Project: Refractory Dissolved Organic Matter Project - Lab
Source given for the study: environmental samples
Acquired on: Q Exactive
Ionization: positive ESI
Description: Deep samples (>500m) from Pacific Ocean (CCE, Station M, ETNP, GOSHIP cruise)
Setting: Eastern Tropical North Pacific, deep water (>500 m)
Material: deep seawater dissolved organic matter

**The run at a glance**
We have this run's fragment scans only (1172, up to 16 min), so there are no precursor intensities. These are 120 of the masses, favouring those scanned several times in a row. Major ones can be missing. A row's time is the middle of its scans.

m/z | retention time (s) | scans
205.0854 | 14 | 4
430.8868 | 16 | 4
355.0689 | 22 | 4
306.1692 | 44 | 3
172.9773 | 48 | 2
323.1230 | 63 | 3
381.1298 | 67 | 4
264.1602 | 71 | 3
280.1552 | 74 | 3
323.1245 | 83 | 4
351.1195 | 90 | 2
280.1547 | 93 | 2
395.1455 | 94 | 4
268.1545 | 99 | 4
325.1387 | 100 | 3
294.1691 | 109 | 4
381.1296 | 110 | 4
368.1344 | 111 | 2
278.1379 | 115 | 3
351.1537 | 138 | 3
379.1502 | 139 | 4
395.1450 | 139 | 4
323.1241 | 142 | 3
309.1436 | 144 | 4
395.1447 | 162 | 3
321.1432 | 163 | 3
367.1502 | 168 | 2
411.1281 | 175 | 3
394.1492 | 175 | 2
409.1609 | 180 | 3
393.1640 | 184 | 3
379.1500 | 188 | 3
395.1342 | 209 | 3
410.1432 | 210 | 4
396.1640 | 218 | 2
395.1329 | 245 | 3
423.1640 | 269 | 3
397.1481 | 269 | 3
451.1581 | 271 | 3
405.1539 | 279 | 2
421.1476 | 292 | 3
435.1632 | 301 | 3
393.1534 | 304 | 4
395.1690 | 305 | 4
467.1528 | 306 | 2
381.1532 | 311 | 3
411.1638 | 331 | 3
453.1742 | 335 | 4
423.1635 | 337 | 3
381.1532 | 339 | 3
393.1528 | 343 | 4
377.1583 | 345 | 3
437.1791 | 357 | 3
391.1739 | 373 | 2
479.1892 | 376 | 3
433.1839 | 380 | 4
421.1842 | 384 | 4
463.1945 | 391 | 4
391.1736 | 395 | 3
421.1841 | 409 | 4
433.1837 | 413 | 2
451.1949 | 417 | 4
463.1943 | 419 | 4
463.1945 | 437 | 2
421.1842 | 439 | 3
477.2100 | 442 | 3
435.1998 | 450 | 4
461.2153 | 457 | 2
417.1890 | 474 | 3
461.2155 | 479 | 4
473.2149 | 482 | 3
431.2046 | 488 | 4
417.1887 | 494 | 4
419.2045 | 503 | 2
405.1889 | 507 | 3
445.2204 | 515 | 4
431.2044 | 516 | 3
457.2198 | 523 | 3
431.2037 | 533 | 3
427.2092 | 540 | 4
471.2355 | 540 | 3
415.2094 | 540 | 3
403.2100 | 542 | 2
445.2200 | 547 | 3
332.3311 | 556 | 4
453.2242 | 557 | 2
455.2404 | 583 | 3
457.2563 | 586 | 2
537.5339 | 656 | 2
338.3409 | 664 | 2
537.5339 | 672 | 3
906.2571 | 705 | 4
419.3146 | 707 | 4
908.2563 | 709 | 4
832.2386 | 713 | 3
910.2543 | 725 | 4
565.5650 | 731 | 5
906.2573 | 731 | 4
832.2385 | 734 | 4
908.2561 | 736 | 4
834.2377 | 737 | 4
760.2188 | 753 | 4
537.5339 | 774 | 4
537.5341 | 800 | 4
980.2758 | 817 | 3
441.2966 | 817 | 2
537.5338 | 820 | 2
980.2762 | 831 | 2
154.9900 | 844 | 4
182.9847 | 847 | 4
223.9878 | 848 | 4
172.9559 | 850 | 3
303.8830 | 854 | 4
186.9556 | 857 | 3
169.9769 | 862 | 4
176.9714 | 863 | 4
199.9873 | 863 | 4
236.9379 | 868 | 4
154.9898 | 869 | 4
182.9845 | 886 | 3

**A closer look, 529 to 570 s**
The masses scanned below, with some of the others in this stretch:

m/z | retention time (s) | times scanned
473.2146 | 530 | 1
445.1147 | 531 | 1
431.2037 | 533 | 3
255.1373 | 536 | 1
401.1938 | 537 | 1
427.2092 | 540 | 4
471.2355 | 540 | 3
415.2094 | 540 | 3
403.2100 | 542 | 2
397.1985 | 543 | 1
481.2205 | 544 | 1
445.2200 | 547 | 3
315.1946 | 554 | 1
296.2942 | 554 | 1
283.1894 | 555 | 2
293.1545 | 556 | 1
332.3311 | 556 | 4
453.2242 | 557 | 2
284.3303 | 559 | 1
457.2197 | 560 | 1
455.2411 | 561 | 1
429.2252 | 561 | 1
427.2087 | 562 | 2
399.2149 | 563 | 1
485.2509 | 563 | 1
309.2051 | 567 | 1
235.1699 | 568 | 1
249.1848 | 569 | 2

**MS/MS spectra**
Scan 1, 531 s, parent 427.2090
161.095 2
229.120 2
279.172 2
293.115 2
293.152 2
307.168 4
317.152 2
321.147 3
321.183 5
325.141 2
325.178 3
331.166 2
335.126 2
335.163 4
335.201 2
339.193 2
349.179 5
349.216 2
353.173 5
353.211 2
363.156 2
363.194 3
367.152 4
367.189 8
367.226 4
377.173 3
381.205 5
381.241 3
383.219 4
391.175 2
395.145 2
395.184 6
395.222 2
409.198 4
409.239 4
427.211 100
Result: Tentative composition C25H31O6+. Another ion of the same compound would help confirm this.
Annotated peaks:
- m/z 427.211 C25H31O6+ precursor
- m/z 409.198 C25H29O5+ (H2O lost)
- m/z 395.184 C24H27O5+ (CH4O lost)
- m/z 383.219 C24H31O4+ (CO2 lost)
- m/z 381.205 C24H29O4+ (CH2O2 lost)
- m/z 377.173 C24H25O4+
- m/z 367.189 C23H27O4+ (C2H4O2 lost)
- m/z 367.152 C22H23O5+ (C3H8O lost)
- m/z 363.194 C24H27O3+ (CH2O2 + H2O lost)
- m/z 353.211 C23H29O3+ (C2H2O3 lost)
- m/z 353.173 C22H25O4+ (C3H6O2 lost)
- m/z 349.216 C24H29O2+ (CH2O4 lost)
- m/z 349.179 C23H25O3+ (C2H6O3 lost)
- m/z 339.193 C22H27O3+ (C3H4O3 lost)
- m/z 335.163 C22H23O3+ (C3H8O3 lost)
- m/z 325.178 C21H25O3+
- m/z 325.141 C20H21O4+
- m/z 321.183 C22H25O2+
- m/z 321.147 C21H21O3+
- m/z 317.152 C22H21O2+
- m/z 307.168 C21H23O2+
- m/z 293.152 C20H21O2+
- m/z 293.115 C19H17O3+
- m/z 161.095 C11H13O+

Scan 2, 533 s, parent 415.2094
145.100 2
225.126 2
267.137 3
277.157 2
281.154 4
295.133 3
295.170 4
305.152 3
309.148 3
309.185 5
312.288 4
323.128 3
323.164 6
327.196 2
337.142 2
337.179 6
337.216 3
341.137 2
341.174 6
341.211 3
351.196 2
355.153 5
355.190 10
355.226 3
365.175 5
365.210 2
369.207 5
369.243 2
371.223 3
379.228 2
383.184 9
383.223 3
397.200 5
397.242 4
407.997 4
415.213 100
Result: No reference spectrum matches. Candidate ion formulas, none certain: C24H31O6+ 0.65. If C24H31O6+: peaks explained: 397.200 C24H29O5+, 383.184 C23H27O5+, 365.175 C23H25O4+, 355.190 C22H27O4+, 355.153 C21H23O5+, 341.211 C22H29O3+, 341.174 C21H25O4+, 341.137 C20H21O5+, 337.179 C22H25O3+, 337.142 C21H21O4+, 323.164 C21H23O3+, 309.185 C21H25O2+, 309.148 C20H21O3+, 305.152 C21H21O2+, 295.133 C19H19O3+, 281.154 C19H21O2+, 277.157 C20H21O+, 267.137 C18H19O2+, 225.126 C16H17O+, 145.100 C11H13+.

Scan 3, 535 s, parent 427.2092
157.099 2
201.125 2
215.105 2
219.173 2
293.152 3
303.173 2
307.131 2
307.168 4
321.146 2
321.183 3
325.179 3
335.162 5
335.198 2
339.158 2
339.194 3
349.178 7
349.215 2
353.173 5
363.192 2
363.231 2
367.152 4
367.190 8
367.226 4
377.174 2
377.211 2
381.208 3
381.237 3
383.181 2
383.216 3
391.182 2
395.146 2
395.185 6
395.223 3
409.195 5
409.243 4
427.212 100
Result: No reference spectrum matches. Candidate ion formulas, none certain: C25H31O6+ 0.46. Neutral losses: CH2O2 + H2O to 363.192.

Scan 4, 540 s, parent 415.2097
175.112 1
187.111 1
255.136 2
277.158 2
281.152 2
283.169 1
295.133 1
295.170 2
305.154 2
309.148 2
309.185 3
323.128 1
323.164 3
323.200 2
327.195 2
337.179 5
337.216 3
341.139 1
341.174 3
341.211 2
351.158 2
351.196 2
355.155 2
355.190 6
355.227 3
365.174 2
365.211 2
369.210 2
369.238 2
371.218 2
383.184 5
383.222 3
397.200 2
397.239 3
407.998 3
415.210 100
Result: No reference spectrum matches. Formula: undetermined. Neutral losses: CO2 to 371.218.

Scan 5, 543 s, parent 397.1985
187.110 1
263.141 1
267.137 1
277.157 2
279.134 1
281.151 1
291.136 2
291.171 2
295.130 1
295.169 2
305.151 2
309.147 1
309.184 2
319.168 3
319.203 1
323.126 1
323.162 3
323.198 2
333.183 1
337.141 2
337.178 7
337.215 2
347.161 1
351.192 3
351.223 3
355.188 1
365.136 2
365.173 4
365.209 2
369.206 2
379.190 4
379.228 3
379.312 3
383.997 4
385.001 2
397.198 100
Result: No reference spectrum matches. Formula: undetermined. Neutral losses: CH4O to 365.173, CH2O2 to 351.192, C2H4O2 to 337.178, C2H2O3 to 323.198.

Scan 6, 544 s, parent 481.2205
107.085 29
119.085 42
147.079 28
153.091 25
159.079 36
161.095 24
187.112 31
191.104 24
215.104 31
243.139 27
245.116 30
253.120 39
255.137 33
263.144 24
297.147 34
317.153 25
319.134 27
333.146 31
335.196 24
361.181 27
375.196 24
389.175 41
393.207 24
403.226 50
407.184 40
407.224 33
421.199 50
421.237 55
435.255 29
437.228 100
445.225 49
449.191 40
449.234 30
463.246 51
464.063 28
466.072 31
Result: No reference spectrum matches. Formula: undetermined. Neutral losses: C2H4O2 to 421.199. Low-mass fragments fit 153.091 C9H13O2+, 119.085 C9H11+, 107.085 C8H11+.

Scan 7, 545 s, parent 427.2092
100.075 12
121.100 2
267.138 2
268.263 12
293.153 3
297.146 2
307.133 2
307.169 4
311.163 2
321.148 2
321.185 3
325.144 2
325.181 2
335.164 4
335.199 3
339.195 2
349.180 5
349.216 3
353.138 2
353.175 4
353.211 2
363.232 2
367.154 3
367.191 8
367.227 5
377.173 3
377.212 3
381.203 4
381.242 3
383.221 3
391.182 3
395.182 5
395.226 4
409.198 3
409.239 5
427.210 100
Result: Tentative composition C25H31O6+. Possibly formed in the source.

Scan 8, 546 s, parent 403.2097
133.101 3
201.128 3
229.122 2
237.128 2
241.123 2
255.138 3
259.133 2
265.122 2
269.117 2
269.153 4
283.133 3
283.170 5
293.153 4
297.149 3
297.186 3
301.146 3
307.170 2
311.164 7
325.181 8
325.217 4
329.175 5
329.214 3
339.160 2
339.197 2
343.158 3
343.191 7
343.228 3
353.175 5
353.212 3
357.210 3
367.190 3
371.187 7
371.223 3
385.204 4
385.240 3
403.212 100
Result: The ion is C23H31O6+. A better scan would help confirm this.

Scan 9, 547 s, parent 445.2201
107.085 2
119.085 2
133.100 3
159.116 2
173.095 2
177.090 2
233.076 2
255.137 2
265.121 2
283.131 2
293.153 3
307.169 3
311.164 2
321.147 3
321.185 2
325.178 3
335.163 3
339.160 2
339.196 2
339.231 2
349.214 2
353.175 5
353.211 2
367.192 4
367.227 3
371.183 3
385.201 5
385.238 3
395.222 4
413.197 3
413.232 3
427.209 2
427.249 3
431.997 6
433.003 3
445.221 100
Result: Tentative composition C25H33O7+. A better scan would help confirm this.
Annotated peaks:
- m/z 445.221 C25H33O7+ precursor
- m/z 427.209 C25H31O6+ (H2O lost)
- m/z 385.201 C23H29O5+ (C2H4O2 lost)
- m/z 371.183 C22H27O5+ (C3H6O2 lost)
- m/z 353.211 C23H29O3+ (C2H4O4 lost)
- m/z 349.214 C24H29O2+ (CH4O5 lost)
- m/z 339.231 C23H31O2+
- m/z 335.163 C22H23O3+
- m/z 325.178 C21H25O3+
- m/z 311.164 C20H23O3+
- m/z 307.169 C21H23O2+
- m/z 293.153 C20H21O2+
- m/z 283.131 C18H19O3+
- m/z 265.121 C18H17O2+
- m/z 255.137 C17H19O2+
- m/z 177.090 C11H13O2+
- m/z 173.095 C12H13O+
- m/z 159.116 C12H15+
- m/z 133.100 C10H13+
- m/z 119.085 C9H11+
- m/z 107.085 C8H11+

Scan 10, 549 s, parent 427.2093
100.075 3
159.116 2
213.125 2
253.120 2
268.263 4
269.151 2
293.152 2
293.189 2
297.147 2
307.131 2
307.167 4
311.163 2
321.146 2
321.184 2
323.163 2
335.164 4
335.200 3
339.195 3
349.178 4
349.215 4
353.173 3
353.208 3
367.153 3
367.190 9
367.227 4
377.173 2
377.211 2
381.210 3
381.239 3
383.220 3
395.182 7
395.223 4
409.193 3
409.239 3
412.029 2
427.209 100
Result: Tentative composition C25H31O6+. Possibly formed in the source.
Annotated peaks:
- m/z 427.209 C25H31O6+ precursor
- m/z 383.220 C24H31O4+ (CO2 lost)
- m/z 377.173 C24H25O4+
- m/z 367.190 C23H27O4+ (C2H4O2 lost)
- m/z 367.153 C22H23O5+ (C3H8O lost)
- m/z 353.173 C22H25O4+ (C3H6O2 lost)
- m/z 349.215 C24H29O2+ (CH2O4 lost)
- m/z 349.178 C23H25O3+ (C2H6O3 lost)
- m/z 339.195 C22H27O3+ (C3H4O3 lost)
- m/z 335.200 C23H27O2+ (C2H4O4 lost)
- m/z 335.164 C22H23O3+ (C3H8O3 lost)
- m/z 323.163 C21H23O3+
- m/z 321.184 C22H25O2+
- m/z 321.146 C21H21O3+
- m/z 311.163 C20H23O3+
- m/z 307.167 C21H23O2+
- m/z 307.131 C20H19O3+
- m/z 297.147 C19H21O3+
- m/z 293.189 C21H25O+
- m/z 293.152 C20H21O2+
- m/z 253.120 C17H17O2+
- m/z 159.116 C12H15+

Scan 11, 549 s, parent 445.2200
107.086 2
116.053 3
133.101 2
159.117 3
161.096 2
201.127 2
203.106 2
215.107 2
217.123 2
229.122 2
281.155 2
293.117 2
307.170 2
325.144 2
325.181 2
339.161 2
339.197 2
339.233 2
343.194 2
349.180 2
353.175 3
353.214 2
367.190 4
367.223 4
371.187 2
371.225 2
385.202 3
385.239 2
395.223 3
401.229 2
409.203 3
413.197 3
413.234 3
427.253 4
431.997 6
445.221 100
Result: Tentative composition C25H33O7+. A better scan would help confirm this.

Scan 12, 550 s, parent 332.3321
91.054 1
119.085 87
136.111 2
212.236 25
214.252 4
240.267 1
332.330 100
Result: [M]+ of C23H42N; probably dodecyl-[(4-ethylphenyl)methyl]-dimethylazanium, CCCCCCCCCCCC[N+](C)(C)Cc1ccc(CC)cc1 or a near isomer. Class: Benzene and substituted derivatives.
Annotated peaks:
- m/z 332.330 C23H42N+ precursor
- m/z 214.252 C14H32N+
- m/z 212.236 C14H30N+
- m/z 119.085 C9H11+

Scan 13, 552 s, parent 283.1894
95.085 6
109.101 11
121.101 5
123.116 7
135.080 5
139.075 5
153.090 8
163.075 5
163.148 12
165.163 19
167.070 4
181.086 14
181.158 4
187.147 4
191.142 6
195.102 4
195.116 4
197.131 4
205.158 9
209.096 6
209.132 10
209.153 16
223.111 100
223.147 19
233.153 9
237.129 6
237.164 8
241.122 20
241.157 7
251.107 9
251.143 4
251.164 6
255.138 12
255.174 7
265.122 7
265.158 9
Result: The ion is C16H27O4+. A better scan would help confirm this.

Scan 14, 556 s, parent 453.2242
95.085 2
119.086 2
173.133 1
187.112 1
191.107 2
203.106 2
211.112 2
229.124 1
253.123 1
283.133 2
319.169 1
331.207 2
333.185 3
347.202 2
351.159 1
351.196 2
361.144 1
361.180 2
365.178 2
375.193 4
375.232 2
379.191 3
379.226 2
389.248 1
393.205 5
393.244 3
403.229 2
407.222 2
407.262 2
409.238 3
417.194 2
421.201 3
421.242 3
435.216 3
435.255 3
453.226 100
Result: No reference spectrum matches. Formula: undetermined. Low-mass fragments fit 119.086 C9H11+, 95.085 C7H11+.

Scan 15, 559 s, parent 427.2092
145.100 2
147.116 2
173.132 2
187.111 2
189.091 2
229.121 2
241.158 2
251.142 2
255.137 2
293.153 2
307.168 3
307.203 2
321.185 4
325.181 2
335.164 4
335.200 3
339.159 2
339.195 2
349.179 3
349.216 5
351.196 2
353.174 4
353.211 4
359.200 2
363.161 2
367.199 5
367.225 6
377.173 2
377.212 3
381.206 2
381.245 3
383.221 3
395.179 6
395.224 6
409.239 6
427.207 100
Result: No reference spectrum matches. Formula: undetermined. Low-mass fragments fit 173.132 C13H17+, 147.116 C11H15+, 145.100 C11H13+.

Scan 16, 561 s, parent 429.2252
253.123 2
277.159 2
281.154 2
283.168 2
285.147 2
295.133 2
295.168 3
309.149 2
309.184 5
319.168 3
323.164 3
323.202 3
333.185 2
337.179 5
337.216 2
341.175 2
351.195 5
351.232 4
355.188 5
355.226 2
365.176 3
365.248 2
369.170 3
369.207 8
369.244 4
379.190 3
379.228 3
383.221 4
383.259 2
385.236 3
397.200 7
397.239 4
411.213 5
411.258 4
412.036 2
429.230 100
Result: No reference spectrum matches. Formula: undetermined. Neutral losses: H2O to 411.213.

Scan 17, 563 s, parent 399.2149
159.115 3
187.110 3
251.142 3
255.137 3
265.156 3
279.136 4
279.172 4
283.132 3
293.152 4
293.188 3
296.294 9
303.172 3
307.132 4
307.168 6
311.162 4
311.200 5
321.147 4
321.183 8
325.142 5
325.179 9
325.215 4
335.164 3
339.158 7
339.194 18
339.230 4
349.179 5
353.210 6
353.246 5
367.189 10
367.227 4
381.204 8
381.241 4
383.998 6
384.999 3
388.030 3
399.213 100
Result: Tentative composition C24H31O5+.
Chance of each structure:
- 14% COC(=O)C1CC2=CC(=O)CCC2(C)C2=CCC3(C)C(CCC34CCC(=O)O4)C21 as [M+H]+
- 8% COC(=O)C1CC2=CC(=O)CCC2(C)C2C=CC3(C)C(CCC34CCC(=O)O4)C12 as [M+H]+
- 5% COC(=O)C1CC2=CC(=O)CCC2(C)C2C(O)CC3(C)C(CCC34CCC(=O)O4)C12 as [M+H-H2O]+
- 73% other
Annotated peaks:
- m/z 399.213 C24H31O5+ precursor
- m/z 381.204 C24H29O4+ (H2O lost)
- m/z 367.189 C23H27O4+ (CH4O lost)
- m/z 353.210 C23H29O3+ (CH2O2 lost)
- m/z 349.179 C23H25O3+
- m/z 339.194 C22H27O3+ (C2H4O2 lost)
- m/z 339.158 C21H23O4+ (C3H8O lost)
- m/z 335.164 C22H23O3+
- m/z 325.215 C22H29O2+ (C2H2O3 lost)
- m/z 325.179 C21H25O3+ (C3H6O2 lost)
- m/z 325.142 C20H21O4+ (C4H10O lost)
- m/z 321.183 C22H25O2+ (C2H6O3 lost)
- m/z 321.147 C21H21O3+
- m/z 311.200 C21H27O2+ (C3H4O3 lost)
- m/z 311.162 C20H23O3+ (C4H8O2 lost)
- m/z 307.168 C21H23O2+ (C3H8O3 lost)
- m/z 303.172 C22H23O+
- m/z 293.188 C21H25O+
- m/z 293.152 C20H21O2+
- m/z 283.132 C18H19O3+
- m/z 279.172 C20H23O+
- m/z 279.136 C19H19O2+
- m/z 265.156 C19H21O+
- m/z 255.137 C17H19O2+
- m/z 251.142 C18H19O+

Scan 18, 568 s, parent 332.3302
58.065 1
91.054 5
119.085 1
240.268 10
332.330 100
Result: [M]+ of C23H42N; a weak lead is Benzyl-dimethyl-tetradecylammonium, CCCCCCCCCCCCCC[N+](C)(C)Cc1ccccc1 or something close to it.
Chance of each structure for C23H42N [M]+:
- 49% Benzyl-dimethyl-tetradecylammonium, CCCCCCCCCCCCCC[N+](C)(C)Cc1ccccc1
- 51% other
Annotated peaks:
- m/z 332.330 C23H42N+ precursor
- m/z 240.268 C16H34N+ (C7H8 lost)
- m/z 119.085 C9H11+
- m/z 91.054 C7H7+
- m/z 58.065 C3H8N+

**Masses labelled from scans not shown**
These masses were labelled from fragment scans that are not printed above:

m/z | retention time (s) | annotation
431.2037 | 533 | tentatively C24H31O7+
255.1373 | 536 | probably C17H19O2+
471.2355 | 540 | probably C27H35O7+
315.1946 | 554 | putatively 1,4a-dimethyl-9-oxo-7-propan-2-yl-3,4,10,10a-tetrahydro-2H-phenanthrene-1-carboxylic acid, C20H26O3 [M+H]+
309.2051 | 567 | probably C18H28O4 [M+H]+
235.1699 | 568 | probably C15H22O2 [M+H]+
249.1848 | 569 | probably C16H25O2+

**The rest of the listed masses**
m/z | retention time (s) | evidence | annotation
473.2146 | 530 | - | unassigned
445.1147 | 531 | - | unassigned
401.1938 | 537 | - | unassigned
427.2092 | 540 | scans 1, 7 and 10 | tentatively C25H31O6+
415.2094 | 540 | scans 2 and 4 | unassigned
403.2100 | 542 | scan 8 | probably C23H31O6+
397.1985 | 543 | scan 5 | unassigned
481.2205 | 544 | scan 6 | unassigned
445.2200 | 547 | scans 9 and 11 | tentatively C25H33O7+
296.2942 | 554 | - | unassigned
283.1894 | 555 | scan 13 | probably C16H27O4+
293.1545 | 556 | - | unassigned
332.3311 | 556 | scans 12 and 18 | likely dodecyl-[(4-ethylphenyl)methyl]-dimethylazanium or an isomer, C23H42N [M]+, usually a lab contaminant
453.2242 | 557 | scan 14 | unassigned
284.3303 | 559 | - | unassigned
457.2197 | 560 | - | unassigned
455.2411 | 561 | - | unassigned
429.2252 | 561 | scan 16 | unassigned
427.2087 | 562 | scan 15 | unassigned
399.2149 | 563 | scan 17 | tentatively C24H31O5+
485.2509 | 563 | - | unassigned